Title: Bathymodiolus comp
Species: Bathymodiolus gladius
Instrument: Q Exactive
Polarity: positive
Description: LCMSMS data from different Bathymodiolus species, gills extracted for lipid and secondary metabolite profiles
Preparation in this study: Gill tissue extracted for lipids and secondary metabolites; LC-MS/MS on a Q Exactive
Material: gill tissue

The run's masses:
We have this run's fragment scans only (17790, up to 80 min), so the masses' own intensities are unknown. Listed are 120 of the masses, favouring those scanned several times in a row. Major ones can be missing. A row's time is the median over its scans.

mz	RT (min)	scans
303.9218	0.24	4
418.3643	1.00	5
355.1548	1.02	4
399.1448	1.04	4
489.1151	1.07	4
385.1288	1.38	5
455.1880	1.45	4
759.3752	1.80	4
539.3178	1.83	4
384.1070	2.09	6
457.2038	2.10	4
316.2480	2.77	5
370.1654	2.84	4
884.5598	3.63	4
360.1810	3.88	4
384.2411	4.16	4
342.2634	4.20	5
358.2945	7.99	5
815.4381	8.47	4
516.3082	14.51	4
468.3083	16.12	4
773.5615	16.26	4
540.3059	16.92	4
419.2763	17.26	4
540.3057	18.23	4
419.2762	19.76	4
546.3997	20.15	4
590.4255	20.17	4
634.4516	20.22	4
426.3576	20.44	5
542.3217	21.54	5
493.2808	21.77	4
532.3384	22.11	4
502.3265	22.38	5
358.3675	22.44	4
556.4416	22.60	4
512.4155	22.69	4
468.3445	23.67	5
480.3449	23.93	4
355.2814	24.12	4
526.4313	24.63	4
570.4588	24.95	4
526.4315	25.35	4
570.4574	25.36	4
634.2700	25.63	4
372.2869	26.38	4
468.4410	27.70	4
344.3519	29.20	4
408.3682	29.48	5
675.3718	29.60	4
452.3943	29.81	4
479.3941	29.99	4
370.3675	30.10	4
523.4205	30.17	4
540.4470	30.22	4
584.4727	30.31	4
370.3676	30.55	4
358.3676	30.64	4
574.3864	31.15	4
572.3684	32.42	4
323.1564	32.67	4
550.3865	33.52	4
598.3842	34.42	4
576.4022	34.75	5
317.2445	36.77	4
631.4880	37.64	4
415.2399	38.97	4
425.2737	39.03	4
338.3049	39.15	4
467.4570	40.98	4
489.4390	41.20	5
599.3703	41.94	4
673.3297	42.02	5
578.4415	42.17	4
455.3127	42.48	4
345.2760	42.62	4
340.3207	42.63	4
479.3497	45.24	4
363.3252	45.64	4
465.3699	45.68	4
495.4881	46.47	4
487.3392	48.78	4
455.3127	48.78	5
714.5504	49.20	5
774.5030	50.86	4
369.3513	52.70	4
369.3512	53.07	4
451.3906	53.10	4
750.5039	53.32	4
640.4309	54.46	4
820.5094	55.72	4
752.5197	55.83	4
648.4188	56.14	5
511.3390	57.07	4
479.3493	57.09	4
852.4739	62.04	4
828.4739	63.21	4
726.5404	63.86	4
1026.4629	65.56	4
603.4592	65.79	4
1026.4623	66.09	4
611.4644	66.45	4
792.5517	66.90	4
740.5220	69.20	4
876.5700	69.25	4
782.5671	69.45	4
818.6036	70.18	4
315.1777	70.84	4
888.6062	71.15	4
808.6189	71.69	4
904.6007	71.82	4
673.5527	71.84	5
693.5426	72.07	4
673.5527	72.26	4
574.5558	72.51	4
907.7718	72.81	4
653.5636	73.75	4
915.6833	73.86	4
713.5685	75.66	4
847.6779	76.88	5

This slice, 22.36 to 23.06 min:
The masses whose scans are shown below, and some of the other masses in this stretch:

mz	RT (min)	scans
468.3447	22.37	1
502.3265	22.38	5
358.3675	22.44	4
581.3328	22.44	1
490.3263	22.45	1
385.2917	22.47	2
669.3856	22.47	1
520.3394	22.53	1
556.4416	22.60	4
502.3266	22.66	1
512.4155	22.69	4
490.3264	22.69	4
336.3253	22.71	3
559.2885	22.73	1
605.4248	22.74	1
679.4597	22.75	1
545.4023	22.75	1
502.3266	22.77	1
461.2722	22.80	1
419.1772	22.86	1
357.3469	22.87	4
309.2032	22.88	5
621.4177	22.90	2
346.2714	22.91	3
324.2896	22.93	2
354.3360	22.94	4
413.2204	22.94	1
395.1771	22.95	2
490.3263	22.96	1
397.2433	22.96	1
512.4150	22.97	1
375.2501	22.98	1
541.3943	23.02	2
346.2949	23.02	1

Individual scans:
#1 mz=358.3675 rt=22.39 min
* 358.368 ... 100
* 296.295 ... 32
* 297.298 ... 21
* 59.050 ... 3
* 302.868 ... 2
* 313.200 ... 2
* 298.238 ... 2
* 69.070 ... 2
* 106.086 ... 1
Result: The ion is C22H48NO2+.
Peak assignments:
m/z 59.050 C3H7O+
m/z 69.070 C5H9+
m/z 296.295 C19H38NO+
m/z 358.368 C22H48NO2+ precursor

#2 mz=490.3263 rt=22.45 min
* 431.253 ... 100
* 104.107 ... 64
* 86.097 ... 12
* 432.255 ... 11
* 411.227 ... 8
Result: Likely the lipid LPC O-15:0 (C23H50NO6P, [M+Na]+).
Peak assignments:
m/z 86.097 C5H12N+
m/z 104.107 C5H14NO+
m/z 431.253 C20H41NaO6P+ (C3H9N lost)

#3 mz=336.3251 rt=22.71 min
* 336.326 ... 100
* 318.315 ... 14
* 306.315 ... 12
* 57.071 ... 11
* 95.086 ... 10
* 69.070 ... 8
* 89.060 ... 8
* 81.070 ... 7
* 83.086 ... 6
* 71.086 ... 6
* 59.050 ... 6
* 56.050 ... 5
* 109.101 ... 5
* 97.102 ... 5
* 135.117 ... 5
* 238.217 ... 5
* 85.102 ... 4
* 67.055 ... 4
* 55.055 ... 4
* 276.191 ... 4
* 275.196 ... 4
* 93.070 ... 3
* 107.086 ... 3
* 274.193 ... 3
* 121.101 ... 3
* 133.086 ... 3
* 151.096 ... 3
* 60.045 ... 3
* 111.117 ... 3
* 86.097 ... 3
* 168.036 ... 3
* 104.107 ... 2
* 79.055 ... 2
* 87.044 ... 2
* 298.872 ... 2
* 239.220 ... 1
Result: Best ion formula, uncertain: C22H42NO+.
Peak assignments:
m/z 55.055 C4H7+
m/z 56.050 C3H6N+
m/z 57.071 C4H9+
m/z 59.050 C3H7O+
m/z 60.045 C2H6NO+
m/z 67.055 C5H7+
m/z 69.070 C5H9+
m/z 71.086 C5H11+
m/z 79.055 C6H7+
m/z 81.070 C6H9+
m/z 83.086 C6H11+
m/z 85.102 C6H13+
m/z 86.097 C5H12N+
m/z 93.070 C7H9+
m/z 95.086 C7H11+
m/z 97.102 C7H13+
m/z 104.107 C5H14NO+
m/z 107.086 C8H11+
m/z 109.101 C8H13+
m/z 111.117 C8H15+
m/z 121.101 C9H13+
m/z 135.117 C10H15+
m/z 238.217 C15H28NO+ (C7H14 lost)
m/z 318.315 C22H40N+ (H2O lost)
m/z 336.326 C22H42NO+ precursor

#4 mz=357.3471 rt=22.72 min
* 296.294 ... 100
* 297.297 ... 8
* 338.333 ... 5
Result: Best ion formula, uncertain: C21H45N2O2+.

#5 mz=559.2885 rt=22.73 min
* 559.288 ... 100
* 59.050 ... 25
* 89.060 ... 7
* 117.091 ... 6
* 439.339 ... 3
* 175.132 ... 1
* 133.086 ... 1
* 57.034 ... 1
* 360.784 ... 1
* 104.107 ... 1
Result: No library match. No formula scored well. Low-mass fragments fit 133.086 C6H13O3+, 117.091 C6H13O2+, 89.060 C4H9O2+. Often a marker: 89.060 (polyethylene glycol unit); isomers are possible.

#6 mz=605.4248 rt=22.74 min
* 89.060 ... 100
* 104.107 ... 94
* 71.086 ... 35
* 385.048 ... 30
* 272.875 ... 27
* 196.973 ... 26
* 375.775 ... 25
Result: Best ion formula, uncertain: C32H61O10+.

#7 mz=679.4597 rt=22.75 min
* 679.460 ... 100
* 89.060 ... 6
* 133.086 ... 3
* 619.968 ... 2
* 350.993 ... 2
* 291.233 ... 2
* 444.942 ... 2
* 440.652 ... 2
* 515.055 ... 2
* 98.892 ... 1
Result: Likely PPG (11), CC(O)COC(C)COC(C)COC(C)COC(C)COC(C)COC(C)COC(C)COC(C)COC(C)COC(C)CO (C33H68O12, [M+Na]+). Another ion of the same compound would help confirm this.
Peak assignments:
m/z 89.060 C4H9O2+
m/z 133.086 C6H13O3+
m/z 291.233 C19H31O2+
m/z 679.460 C33H68NaO12+ precursor

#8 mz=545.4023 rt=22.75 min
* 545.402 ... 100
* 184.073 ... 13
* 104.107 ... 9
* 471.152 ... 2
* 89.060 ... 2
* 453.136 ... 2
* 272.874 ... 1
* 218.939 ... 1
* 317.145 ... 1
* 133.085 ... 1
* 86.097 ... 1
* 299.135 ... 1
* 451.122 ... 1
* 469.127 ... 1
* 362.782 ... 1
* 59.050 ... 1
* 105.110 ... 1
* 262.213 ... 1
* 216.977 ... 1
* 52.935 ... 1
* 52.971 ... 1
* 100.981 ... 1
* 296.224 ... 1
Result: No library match. No formula scored well. Low-mass fragments fit 104.107 C5H14NO+, 89.060 C4H9O2+, 86.097 C5H12N+. Often a marker: 104.107 (choline), 89.060 (polyethylene glycol unit); isomers are possible.

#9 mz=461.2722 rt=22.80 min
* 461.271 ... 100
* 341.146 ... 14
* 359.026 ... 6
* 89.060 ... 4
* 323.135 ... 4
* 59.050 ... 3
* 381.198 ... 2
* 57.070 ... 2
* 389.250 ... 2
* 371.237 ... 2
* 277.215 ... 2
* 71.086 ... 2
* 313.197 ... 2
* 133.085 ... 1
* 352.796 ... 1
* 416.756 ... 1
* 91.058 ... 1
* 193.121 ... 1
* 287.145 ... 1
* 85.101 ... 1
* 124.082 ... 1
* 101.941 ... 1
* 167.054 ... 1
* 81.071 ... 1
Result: Best ion formula, uncertain: C21H42NaO9+. The call may need more than this one scan.

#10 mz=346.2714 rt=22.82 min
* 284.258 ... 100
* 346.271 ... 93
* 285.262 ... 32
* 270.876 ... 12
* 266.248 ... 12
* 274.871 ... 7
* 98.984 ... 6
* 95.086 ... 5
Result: Likely the lipid NAE 18:2 (C20H37NO2, [M+Na]+). Another ion of the same compound would help confirm this.
Peak assignments:
m/z 95.086 C7H11+
m/z 266.248 C17H32NO+ (C3H5NaO lost)
m/z 284.258 C17H34NO2+ (C3H3Na lost)
m/z 346.271 C20H37NNaO2+ precursor

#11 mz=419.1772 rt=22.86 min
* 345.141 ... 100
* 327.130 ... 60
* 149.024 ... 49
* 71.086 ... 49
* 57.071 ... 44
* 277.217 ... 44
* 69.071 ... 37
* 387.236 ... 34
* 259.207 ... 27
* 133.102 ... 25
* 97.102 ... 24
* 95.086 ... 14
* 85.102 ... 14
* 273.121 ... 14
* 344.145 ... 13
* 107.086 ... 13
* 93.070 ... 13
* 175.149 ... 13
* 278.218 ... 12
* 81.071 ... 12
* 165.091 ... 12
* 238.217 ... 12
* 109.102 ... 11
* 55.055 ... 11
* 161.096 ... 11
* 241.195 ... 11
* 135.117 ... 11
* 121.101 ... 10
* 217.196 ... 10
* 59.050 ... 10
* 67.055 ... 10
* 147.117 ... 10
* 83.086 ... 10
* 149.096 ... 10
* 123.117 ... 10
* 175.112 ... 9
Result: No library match. Ranked ion formulas (unconfirmed): C16H27N4O9+ 0.11. Losses from the precursor: C6H10O4 to 273.121. Low-mass fragments fit 147.117 C11H15+, 135.117 C10H15+, 133.102 C10H13+, 123.117 C9H15+, 121.101 C9H13+, 109.102 C8H13+, 107.086 C8H11+, 97.102 C7H13+, 95.086 C7H11+, 93.070 C7H9+, 85.102 C6H13+, 83.086 C6H11+, 81.071 C6H9+, 71.086 C5H11+, 67.055 C5H7+, 55.055 C4H7+.

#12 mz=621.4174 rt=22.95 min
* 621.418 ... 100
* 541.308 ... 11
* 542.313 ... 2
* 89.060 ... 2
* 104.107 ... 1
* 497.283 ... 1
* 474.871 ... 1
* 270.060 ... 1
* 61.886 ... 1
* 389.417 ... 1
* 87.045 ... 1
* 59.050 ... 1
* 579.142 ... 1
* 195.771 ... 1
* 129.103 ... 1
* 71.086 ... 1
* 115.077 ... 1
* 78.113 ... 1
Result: The ion is C30H62NaO11+. Another ion of the same compound would help confirm this.

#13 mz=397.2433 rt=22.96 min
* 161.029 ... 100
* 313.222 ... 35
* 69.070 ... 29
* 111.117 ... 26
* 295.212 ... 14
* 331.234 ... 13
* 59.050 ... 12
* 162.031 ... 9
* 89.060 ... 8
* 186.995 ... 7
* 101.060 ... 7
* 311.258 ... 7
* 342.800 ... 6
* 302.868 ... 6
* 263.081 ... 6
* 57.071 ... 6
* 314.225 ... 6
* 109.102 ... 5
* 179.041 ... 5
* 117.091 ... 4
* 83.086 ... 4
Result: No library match. No formula scored well. Low-mass fragments fit 111.117 C8H15+, 109.102 C8H13+, 101.060 C5H9O2+, 89.060 C4H9O2+, 69.070 C5H9+.

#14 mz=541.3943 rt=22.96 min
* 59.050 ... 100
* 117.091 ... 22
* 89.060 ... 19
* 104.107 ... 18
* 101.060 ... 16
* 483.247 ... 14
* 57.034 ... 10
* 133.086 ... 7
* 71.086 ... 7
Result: [M+H]+ of C27H56O10; probably PPG (9), CC(O)COC(C)COC(C)COC(C)COC(C)COC(C)COC(C)COC(C)COC(C)CO or a near isomer.
Peak assignments:
m/z 57.034 C3H5O+
m/z 59.050 C3H7O+
m/z 71.086 C5H11+
m/z 89.060 C4H9O2+
m/z 101.060 C5H9O2+
m/z 117.091 C6H13O2+
m/z 133.086 C6H13O3+
Candidates for C27H56O10 [M+H]+, with the chance of each:
PPG (9), CC(O)COC(C)COC(C)COC(C)COC(C)COC(C)COC(C)COC(C)COC(C)CO (0.35)
none of these (0.65)

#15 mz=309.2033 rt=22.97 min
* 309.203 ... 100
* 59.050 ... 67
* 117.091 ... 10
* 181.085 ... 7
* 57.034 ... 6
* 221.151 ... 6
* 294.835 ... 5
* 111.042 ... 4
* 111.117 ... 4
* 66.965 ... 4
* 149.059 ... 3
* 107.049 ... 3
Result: Tentatively 2,2,4-Trimethyl-1,3-pentadienol diisobutyrate, CC(C)C(=O)OCC(C)(C)C(OC(=O)C(C)C)C(C)C (C16H30O4, [M+Na]+).
Peak assignments:
m/z 57.034 C3H5O+
m/z 59.050 C3H7O+
m/z 107.049 C7H7O+
m/z 111.042 C4H8NaO2+
m/z 111.117 C8H15+
m/z 117.091 C6H13O2+
m/z 221.151 C12H22NaO2+ (C4H8O2 lost)
m/z 309.203 C16H30NaO4+ precursor
Candidates for C16H30O4 [M+Na]+, with the chance of each:
2,2,4-Trimethyl-1,3-pentadienol diisobutyrate, CC(C)C(=O)OCC(C)(C)C(OC(=O)C(C)C)C(C)C (0.52)
none of these (0.48)

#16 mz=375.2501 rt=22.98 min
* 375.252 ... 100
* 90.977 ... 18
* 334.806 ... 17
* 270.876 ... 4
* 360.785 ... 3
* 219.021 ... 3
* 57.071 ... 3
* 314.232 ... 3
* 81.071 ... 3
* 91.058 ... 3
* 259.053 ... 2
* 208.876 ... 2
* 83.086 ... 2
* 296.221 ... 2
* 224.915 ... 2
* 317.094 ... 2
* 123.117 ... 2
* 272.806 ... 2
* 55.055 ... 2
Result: Best ion formula, uncertain: C21H36NaO4+. Another ion of the same compound would help confirm this.

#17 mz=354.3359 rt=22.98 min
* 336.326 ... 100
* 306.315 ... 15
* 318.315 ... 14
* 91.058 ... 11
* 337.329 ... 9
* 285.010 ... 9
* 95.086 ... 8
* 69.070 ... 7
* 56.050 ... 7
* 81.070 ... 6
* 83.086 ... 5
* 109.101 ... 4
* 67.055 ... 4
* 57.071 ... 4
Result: The ion is C22H44NO2+.

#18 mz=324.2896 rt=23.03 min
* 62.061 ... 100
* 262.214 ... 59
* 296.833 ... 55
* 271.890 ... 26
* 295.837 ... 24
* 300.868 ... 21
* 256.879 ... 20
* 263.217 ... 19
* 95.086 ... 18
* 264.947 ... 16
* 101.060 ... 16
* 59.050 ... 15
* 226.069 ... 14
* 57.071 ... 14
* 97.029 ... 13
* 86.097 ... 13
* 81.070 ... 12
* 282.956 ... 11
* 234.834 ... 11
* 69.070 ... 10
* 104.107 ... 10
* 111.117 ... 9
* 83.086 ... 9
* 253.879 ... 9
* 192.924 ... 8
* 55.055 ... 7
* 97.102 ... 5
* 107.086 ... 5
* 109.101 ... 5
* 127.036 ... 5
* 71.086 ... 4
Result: This mass peaks at the same time as that of scan 10, and together they fit one molecule, C20H37NO2, as [M+Na]+ there and [M+H]+ here. [M+H]+ of NAE 18:2, C20H37NO2 (rule-based lipid annotation).
Peak assignments:
m/z 55.055 C4H7+
m/z 57.071 C4H9+
m/z 59.050 C3H7O+
m/z 62.061 C2H8NO+
m/z 69.070 C5H9+
m/z 71.086 C5H11+
m/z 81.070 C6H9+
m/z 83.086 C6H11+
m/z 95.086 C7H11+
m/z 97.029 C5H5O2+
m/z 97.102 C7H13+
m/z 101.060 C5H9O2+
m/z 107.086 C8H11+
m/z 109.101 C8H13+
m/z 111.117 C8H15+

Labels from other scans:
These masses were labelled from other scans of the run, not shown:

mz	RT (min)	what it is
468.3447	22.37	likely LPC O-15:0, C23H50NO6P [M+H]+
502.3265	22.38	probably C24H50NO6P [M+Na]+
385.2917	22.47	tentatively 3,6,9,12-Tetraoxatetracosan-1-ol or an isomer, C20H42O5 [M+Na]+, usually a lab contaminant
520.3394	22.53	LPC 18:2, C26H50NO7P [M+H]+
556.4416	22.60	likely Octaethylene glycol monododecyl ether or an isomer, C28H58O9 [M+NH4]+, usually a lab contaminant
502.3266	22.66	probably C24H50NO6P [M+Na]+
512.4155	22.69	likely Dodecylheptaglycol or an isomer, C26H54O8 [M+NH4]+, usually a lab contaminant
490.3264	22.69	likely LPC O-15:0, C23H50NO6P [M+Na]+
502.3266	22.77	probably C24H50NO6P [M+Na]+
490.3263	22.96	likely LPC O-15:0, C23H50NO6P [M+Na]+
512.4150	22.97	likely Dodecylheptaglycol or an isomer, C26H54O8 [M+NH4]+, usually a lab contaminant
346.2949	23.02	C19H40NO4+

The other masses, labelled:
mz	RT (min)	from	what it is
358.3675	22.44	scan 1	C22H48NO2+
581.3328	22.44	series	likely an ethoxylated polymer, one of a series with steps of C2H4O
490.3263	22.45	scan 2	likely LPC O-15:0, C23H50NO6P [M+Na]+
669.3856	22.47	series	likely an ethoxylated polymer, one of a series with steps of C2H4O
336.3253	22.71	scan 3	tentatively C22H42NO+
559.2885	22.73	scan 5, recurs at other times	unassigned (perhaps background, or a peak's tail)
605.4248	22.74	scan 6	tentatively C32H61O10+
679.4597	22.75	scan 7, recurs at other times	likely PPG (11), C33H68O12 [M+Na]+, usually a lab contaminant (perhaps background, or a peak's tail)
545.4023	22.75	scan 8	unassigned
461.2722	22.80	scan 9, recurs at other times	tentatively C21H42NaO9+ (perhaps background, or a peak's tail)
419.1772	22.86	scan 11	unassigned
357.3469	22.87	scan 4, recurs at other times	tentatively C21H45N2O2+ (perhaps background, or a peak's tail)
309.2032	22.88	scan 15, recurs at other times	tentatively 2,2,4-Trimethyl-1,3-pentadienol diisobutyrate, C16H30O4 [M+Na]+, usually a lab contaminant (perhaps background, or a peak's tail)
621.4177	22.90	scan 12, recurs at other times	probably C30H62NaO11+ (perhaps background, or a peak's tail)
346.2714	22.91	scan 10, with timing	probably [M+Na]+ of the molecule that gives 324.2896 (NAE 18:2)
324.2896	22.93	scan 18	NAE 18:2, C20H37NO2 [M+H]+
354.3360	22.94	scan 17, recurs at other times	probably C22H44NO2+ (perhaps background, or a peak's tail)
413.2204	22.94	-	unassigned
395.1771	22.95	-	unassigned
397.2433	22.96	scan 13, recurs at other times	unassigned (perhaps background, or a peak's tail)
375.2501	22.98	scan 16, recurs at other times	tentatively C21H36NaO4+ (perhaps background, or a peak's tail)
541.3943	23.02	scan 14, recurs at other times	likely PPG (9) or an isomer, C27H56O10 [M+H]+, usually a lab contaminant (perhaps background, or a peak's tail)

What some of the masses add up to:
- At 22.93 min, 2 masses probably come from one molecule, NAE 18:2 (C20H37NO2): 324.2896 [M+H]+ and 346.2714 [M+Na]+.